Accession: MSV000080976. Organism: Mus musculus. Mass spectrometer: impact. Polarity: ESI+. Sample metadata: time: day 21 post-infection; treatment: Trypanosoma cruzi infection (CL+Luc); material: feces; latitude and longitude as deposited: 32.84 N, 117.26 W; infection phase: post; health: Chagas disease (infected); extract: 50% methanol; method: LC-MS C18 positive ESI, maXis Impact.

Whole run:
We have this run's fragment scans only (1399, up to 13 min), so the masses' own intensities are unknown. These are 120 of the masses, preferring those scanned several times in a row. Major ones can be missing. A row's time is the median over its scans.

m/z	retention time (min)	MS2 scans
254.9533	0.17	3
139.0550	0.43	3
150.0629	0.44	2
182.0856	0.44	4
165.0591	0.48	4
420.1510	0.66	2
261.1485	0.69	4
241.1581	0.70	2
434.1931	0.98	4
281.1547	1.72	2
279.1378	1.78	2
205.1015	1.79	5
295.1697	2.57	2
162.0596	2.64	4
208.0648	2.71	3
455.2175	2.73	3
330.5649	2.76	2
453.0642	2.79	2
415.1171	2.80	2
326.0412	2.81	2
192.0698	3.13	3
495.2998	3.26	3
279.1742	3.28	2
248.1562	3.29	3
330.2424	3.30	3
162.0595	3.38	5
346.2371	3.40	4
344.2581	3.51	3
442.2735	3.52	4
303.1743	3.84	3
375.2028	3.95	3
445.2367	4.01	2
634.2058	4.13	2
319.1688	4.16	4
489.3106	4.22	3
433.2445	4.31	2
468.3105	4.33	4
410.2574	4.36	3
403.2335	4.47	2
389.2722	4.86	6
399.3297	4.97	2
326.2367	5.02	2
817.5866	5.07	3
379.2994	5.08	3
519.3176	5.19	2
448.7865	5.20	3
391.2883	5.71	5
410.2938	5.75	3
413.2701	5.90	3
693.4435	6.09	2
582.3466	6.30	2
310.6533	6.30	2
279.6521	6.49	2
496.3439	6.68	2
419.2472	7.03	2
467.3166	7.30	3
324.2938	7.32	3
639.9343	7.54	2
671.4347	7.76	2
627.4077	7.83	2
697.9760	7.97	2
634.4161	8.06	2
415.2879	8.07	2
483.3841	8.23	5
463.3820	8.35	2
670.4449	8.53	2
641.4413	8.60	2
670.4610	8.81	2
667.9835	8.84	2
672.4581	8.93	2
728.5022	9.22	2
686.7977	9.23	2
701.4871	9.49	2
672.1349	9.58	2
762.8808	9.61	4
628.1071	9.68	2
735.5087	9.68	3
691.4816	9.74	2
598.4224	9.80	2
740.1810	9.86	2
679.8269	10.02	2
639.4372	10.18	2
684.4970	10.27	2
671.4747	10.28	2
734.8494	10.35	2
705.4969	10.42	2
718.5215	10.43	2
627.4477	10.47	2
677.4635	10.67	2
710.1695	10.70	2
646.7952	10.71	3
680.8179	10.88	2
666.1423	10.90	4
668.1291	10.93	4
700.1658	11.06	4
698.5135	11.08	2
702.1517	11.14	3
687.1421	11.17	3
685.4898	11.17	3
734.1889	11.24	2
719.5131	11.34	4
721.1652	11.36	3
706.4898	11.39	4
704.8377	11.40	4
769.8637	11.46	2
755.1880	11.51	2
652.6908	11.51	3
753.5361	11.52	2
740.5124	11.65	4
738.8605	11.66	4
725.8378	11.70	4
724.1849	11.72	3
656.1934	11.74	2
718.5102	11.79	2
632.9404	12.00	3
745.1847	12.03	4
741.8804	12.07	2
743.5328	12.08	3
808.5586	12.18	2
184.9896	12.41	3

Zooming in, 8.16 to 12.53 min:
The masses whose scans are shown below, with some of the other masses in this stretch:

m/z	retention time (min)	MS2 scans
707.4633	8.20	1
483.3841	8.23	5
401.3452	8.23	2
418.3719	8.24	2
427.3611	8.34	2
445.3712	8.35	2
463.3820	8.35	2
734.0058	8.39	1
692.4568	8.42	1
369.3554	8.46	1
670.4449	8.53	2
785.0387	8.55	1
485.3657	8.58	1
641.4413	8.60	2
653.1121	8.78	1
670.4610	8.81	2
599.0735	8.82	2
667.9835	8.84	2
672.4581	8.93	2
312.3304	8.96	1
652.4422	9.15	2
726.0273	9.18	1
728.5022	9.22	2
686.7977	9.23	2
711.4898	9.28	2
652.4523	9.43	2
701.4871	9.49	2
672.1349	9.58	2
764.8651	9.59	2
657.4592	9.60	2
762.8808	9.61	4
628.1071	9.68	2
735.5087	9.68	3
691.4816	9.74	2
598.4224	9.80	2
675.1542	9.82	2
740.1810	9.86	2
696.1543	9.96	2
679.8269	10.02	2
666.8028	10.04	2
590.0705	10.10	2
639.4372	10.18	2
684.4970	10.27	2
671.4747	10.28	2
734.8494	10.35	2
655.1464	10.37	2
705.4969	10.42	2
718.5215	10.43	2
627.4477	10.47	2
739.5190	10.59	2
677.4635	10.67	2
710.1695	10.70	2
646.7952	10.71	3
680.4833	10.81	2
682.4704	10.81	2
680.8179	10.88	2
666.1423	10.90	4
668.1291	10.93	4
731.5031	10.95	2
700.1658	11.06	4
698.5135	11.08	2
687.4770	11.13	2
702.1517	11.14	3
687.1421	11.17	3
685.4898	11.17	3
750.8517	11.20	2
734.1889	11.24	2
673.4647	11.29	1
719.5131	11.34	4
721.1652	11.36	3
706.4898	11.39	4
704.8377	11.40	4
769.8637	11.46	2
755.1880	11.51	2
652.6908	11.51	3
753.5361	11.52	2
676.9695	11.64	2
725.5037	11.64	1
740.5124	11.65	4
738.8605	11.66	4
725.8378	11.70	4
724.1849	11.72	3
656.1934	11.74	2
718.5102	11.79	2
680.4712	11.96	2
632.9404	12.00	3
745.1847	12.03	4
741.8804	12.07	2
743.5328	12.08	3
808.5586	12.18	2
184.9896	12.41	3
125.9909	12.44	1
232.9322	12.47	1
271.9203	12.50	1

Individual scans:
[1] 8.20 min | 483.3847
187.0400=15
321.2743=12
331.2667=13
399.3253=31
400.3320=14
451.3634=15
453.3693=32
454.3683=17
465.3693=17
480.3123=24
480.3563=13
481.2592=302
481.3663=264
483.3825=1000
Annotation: Best ion formula, uncertain: C30H52NaO3+. This scan alone may not settle the call.

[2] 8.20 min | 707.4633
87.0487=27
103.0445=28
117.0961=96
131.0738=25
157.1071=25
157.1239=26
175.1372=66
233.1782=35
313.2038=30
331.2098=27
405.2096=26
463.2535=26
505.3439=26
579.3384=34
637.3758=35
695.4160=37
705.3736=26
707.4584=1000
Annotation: Best ion formula, uncertain: C34H68NaO13+. This scan alone may not settle the call.

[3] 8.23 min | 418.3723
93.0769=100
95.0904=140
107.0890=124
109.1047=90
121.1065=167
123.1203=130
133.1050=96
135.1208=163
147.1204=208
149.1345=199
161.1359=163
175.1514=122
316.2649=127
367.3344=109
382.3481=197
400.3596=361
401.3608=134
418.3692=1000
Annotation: Ion formula C27H48NO2+; adduct and structure open.

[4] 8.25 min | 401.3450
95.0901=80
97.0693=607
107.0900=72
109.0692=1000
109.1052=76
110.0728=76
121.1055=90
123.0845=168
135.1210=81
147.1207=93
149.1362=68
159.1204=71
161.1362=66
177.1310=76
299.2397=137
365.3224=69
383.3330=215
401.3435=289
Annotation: C27H45O2+; most likely C27H44O2 as [M+H]+. No structure assigned. Much of the strong signal is not assigned to this ion.

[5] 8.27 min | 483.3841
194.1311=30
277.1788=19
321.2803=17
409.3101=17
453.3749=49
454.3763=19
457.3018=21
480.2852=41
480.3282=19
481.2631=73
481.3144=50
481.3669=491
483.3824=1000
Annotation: Best ion formula, uncertain: C30H52NaO3+. This scan alone may not settle the call.

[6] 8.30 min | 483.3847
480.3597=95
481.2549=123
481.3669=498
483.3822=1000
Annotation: Best ion formula, uncertain: C30H52NaO3+.

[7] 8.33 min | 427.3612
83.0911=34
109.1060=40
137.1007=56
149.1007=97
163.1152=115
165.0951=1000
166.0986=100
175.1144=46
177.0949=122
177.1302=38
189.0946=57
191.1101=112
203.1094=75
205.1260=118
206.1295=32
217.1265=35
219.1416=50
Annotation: Ion formula C29H47O2+; adduct and structure open. This scan alone may not settle the call. Much of the strong signal is not assigned to this ion.

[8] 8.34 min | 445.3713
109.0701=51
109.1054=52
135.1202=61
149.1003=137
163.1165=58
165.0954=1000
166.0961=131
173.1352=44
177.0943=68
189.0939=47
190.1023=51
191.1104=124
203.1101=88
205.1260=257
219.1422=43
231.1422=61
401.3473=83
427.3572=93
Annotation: Ion formula C29H49O3+; adduct and structure open. This scan alone may not settle the call. Much of the strong signal is not assigned to this ion.

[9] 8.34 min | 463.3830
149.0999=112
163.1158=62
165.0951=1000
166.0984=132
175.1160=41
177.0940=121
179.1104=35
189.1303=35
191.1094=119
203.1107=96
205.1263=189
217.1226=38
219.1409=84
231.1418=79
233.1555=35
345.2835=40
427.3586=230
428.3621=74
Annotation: Best ion formula, uncertain: C29H51O4+. Another ion of the same compound would help confirm this. Much of the strong signal is not assigned to this ion.

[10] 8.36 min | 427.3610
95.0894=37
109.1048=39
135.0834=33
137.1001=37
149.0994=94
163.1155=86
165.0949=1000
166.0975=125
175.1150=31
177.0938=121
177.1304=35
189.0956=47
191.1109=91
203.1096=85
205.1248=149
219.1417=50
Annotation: Ion formula C29H47O2+; adduct and structure open. This scan alone may not settle the call. Much of the strong signal is not assigned to this ion.

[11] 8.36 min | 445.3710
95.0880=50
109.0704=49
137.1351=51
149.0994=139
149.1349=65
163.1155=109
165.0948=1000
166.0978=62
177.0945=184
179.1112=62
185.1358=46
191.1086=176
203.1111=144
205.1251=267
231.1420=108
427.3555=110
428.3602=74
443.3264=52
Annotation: Ion formula C29H49O3+; adduct and structure open. This scan alone may not settle the call. Much of the strong signal is not assigned to this ion.

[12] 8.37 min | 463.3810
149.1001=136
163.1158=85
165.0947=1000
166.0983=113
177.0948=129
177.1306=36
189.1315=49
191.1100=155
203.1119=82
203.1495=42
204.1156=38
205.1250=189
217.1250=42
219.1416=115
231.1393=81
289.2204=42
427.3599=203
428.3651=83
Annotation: Best ion formula, uncertain: C29H51O4+. Another ion of the same compound would help confirm this. Much of the strong signal is not assigned to this ion.

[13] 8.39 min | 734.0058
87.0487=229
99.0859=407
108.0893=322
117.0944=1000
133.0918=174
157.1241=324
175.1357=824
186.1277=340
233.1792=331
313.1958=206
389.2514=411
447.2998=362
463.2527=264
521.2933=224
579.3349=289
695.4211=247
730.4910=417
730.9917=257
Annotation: Not annotated.

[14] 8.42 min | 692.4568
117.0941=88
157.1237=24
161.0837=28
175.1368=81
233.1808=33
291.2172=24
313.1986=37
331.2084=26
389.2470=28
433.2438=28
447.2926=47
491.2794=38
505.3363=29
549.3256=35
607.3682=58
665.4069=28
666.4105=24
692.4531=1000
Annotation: No annotation.

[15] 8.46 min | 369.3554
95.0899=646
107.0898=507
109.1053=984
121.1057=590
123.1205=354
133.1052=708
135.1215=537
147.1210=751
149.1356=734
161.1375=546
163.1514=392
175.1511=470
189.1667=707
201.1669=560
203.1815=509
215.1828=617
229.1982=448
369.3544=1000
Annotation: Ion formula C27H45+; adduct and structure open. This scan alone may not settle the call. Much of the strong signal is not assigned to this ion.

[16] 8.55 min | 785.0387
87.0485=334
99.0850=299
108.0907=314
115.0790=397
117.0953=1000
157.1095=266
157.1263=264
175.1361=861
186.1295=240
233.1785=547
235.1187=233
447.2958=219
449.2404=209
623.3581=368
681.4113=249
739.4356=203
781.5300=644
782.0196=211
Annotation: Unassigned.

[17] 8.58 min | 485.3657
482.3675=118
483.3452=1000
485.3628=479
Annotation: Best ion formula, uncertain: C29H50NaO4+. Another ion of the same compound would help confirm this.

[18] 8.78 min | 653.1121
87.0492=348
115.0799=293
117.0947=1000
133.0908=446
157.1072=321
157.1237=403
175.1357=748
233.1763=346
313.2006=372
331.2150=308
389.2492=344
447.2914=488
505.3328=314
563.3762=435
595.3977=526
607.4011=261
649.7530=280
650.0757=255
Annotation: Unassigned.

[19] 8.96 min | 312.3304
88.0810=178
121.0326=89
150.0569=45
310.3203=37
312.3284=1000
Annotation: Ion formula C20H42NO+; adduct and structure open. This scan alone may not settle the call.

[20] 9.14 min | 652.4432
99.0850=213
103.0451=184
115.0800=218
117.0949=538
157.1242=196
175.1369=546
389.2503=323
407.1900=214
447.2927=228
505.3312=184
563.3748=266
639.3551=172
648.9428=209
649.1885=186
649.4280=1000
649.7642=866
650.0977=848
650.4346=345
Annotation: Unassigned.

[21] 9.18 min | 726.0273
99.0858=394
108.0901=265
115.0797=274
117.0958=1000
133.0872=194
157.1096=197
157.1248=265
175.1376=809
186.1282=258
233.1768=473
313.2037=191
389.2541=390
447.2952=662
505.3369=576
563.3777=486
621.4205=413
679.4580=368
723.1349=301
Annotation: Unassigned.

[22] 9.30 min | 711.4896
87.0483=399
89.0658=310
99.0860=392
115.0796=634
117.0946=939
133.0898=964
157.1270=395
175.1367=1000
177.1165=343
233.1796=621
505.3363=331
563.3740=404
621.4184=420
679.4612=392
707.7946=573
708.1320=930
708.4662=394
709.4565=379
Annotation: Losses from the precursor: CH4O to 679.4612.

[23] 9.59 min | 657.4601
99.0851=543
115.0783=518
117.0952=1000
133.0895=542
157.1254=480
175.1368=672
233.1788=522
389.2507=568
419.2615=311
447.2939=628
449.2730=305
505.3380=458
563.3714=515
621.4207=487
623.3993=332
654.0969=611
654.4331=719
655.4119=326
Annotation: Best ion formula, uncertain: C34H66NaO10+. This spectrum alone may not be enough to confirm it. Much of the strong signal is not assigned to this ion.

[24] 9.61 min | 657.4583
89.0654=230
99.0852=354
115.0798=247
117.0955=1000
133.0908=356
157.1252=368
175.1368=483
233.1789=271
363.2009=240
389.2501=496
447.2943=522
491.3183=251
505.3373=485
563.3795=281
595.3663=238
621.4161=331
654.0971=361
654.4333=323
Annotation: Best ion formula, uncertain: C34H66NaO10+. This spectrum alone may not be enough to confirm it. Much of the strong signal is not assigned to this ion.

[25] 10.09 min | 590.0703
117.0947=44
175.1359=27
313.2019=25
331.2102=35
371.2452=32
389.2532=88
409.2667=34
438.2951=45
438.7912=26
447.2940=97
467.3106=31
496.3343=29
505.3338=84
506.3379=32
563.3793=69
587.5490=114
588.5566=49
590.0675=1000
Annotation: Likely inorganic or metal-containing ion. This scan alone may not settle the call.

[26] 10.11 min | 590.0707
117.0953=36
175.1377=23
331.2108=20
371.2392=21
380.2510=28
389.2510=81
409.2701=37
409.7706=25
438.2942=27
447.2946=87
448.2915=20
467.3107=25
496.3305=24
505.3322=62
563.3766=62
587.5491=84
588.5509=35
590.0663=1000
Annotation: Likely inorganic or metal-containing ion. This scan alone may not settle the call.

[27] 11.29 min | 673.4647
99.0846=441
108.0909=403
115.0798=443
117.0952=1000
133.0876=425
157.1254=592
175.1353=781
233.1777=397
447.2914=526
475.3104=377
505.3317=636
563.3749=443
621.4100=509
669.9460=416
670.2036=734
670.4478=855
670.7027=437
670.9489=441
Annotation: Unassigned.

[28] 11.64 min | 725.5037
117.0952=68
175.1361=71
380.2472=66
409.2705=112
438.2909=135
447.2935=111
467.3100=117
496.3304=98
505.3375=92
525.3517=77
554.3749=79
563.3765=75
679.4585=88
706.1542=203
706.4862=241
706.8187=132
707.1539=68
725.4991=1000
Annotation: Losses from the precursor: C2H6O to 679.4585.

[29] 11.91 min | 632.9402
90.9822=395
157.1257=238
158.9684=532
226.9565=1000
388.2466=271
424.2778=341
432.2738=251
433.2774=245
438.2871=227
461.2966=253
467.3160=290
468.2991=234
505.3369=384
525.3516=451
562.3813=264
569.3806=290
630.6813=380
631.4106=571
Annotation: Likely inorganic or metal-containing ion. This scan alone may not settle the call.

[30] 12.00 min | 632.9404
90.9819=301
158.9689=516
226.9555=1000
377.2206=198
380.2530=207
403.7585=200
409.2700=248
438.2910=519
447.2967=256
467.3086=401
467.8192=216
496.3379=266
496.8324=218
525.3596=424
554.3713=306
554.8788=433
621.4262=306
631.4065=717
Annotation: Likely inorganic or metal-containing ion. This scan alone may not settle the call.

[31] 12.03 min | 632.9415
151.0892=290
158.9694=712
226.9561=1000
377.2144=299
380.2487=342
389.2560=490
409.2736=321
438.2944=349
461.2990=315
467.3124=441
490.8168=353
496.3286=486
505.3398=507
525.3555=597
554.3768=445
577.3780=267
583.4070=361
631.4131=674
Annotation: Likely inorganic or metal-containing ion. This scan alone may not settle the call.

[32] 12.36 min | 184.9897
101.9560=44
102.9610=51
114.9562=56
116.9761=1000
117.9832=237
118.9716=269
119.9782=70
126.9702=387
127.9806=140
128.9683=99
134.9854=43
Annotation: Likely inorganic or metal-containing ion.

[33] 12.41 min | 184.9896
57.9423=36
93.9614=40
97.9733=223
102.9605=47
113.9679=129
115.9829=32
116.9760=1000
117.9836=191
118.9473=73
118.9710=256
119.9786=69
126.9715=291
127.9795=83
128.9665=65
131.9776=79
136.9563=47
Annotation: Likely inorganic or metal-containing ion.

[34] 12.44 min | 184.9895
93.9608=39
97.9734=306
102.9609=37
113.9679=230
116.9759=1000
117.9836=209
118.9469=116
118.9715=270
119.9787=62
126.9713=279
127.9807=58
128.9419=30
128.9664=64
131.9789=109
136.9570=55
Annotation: Likely inorganic or metal-containing ion.

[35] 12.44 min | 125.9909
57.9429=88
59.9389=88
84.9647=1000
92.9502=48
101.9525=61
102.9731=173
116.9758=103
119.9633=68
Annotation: Likely inorganic or metal-containing ion.

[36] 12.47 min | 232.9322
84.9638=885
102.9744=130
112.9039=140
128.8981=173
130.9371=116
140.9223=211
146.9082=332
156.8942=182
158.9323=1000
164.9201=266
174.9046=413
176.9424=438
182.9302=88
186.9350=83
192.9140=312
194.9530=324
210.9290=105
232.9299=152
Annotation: Likely inorganic or metal-containing ion.

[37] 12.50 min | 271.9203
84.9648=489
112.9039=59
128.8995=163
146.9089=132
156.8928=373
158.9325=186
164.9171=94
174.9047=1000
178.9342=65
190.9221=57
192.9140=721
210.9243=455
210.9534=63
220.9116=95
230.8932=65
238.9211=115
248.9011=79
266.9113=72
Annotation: Likely inorganic or metal-containing ion.

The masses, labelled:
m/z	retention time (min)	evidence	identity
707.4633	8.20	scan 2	tentatively C34H68NaO13+
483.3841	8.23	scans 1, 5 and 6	tentatively C30H52NaO3+
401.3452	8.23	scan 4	probably C27H44O2 [M+H]+ (the spectrum may be mixed)
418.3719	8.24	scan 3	probably C27H48NO2+
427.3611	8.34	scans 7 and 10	probably C29H47O2+ (the spectrum may be mixed)
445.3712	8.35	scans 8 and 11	probably C29H49O3+ (the spectrum may be mixed)
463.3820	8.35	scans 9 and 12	tentatively C29H51O4+ (the spectrum may be mixed)
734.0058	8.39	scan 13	unassigned
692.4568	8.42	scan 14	unassigned
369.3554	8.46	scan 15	probably C27H45+ (the spectrum may be mixed)
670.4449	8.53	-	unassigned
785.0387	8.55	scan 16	unassigned
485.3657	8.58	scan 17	tentatively C29H50NaO4+
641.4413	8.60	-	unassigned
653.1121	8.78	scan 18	unassigned
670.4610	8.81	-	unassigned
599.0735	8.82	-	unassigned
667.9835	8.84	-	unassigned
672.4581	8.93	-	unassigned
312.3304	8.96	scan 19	probably C20H42NO+
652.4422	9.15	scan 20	unassigned
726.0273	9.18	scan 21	unassigned
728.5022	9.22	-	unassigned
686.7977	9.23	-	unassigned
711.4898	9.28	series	probably an ethoxylated polymer, one of a series with steps of C2H4O
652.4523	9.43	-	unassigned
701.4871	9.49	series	probably an ethoxylated polymer, one of a series with steps of C2H4O
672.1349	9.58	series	probably an ethoxylated polymer, one of a series with steps of C2H4O
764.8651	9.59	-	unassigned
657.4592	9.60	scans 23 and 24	tentatively C34H66NaO10+ (the spectrum may be mixed), in a PEG-type series, so probably a contaminant
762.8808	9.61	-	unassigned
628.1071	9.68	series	probably an ethoxylated polymer, one of a series with steps of C2H4O
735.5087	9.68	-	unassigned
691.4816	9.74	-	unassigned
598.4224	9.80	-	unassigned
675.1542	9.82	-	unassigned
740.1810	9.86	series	probably an ethoxylated polymer, one of a series with steps of C2H4O
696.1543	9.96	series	probably an ethoxylated polymer, one of a series with steps of C2H4O
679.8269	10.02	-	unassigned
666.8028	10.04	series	probably an ethoxylated polymer, one of a series with steps of C2H4O
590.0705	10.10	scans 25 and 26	probably an inorganic or metal-containing ion
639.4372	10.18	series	probably an ethoxylated polymer, one of a series with steps of C2H4O
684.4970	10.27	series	probably an ethoxylated polymer, one of a series with steps of C2H4O
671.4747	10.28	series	probably an ethoxylated polymer, one of a series with steps of C2H4O
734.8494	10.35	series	probably an ethoxylated polymer, one of a series with steps of C2H4O
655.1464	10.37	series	probably an ethoxylated polymer, one of a series with steps of C2H4O
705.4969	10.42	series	probably an ethoxylated polymer, one of a series with steps of C2H4O
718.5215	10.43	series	probably an ethoxylated polymer, one of a series with steps of C2H4O
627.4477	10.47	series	probably an ethoxylated polymer, one of a series with steps of C2H4O
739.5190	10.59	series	probably an ethoxylated polymer, one of a series with steps of C2H4O
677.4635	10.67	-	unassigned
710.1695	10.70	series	probably an ethoxylated polymer, one of a series with steps of C2H4O
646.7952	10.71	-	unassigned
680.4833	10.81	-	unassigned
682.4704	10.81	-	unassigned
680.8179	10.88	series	probably an ethoxylated polymer, one of a series with steps of C2H4O
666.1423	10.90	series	probably an ethoxylated polymer, one of a series with steps of C2H4O
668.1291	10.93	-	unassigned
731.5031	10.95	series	probably an ethoxylated polymer, one of a series with steps of C2H4O
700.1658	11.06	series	probably an ethoxylated polymer, one of a series with steps of C2H4O
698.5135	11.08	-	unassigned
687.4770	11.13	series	probably an ethoxylated polymer, one of a series with steps of C2H4O
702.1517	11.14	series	probably an ethoxylated polymer, one of a series with steps of C2H4O
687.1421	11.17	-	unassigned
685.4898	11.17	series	probably an ethoxylated polymer, one of a series with steps of C2H4O
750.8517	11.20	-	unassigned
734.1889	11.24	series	probably an ethoxylated polymer, one of a series with steps of C2H4O
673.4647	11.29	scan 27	unassigned
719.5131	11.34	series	probably an ethoxylated polymer, one of a series with steps of C2H4O
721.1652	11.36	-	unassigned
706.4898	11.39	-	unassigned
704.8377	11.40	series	probably an ethoxylated polymer, one of a series with steps of C2H4O
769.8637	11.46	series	probably an ethoxylated polymer, one of a series with steps of C2H4O
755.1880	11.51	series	probably an ethoxylated polymer, one of a series with steps of C2H4O
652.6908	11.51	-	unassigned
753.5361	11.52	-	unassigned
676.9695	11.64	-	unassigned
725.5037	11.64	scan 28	unassigned
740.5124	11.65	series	probably an ethoxylated polymer, one of a series with steps of C2H4O
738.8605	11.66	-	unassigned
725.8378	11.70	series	probably an ethoxylated polymer, one of a series with steps of C2H4O
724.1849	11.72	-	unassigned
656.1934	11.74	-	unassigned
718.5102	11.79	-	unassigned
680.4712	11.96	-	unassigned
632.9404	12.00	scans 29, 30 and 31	probably an inorganic or metal-containing ion
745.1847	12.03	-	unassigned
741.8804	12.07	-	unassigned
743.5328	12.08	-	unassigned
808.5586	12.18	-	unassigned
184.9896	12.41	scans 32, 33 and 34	probably an inorganic or metal-containing ion
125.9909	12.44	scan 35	probably an inorganic or metal-containing ion
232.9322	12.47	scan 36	probably an inorganic or metal-containing ion
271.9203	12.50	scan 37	probably an inorganic or metal-containing ion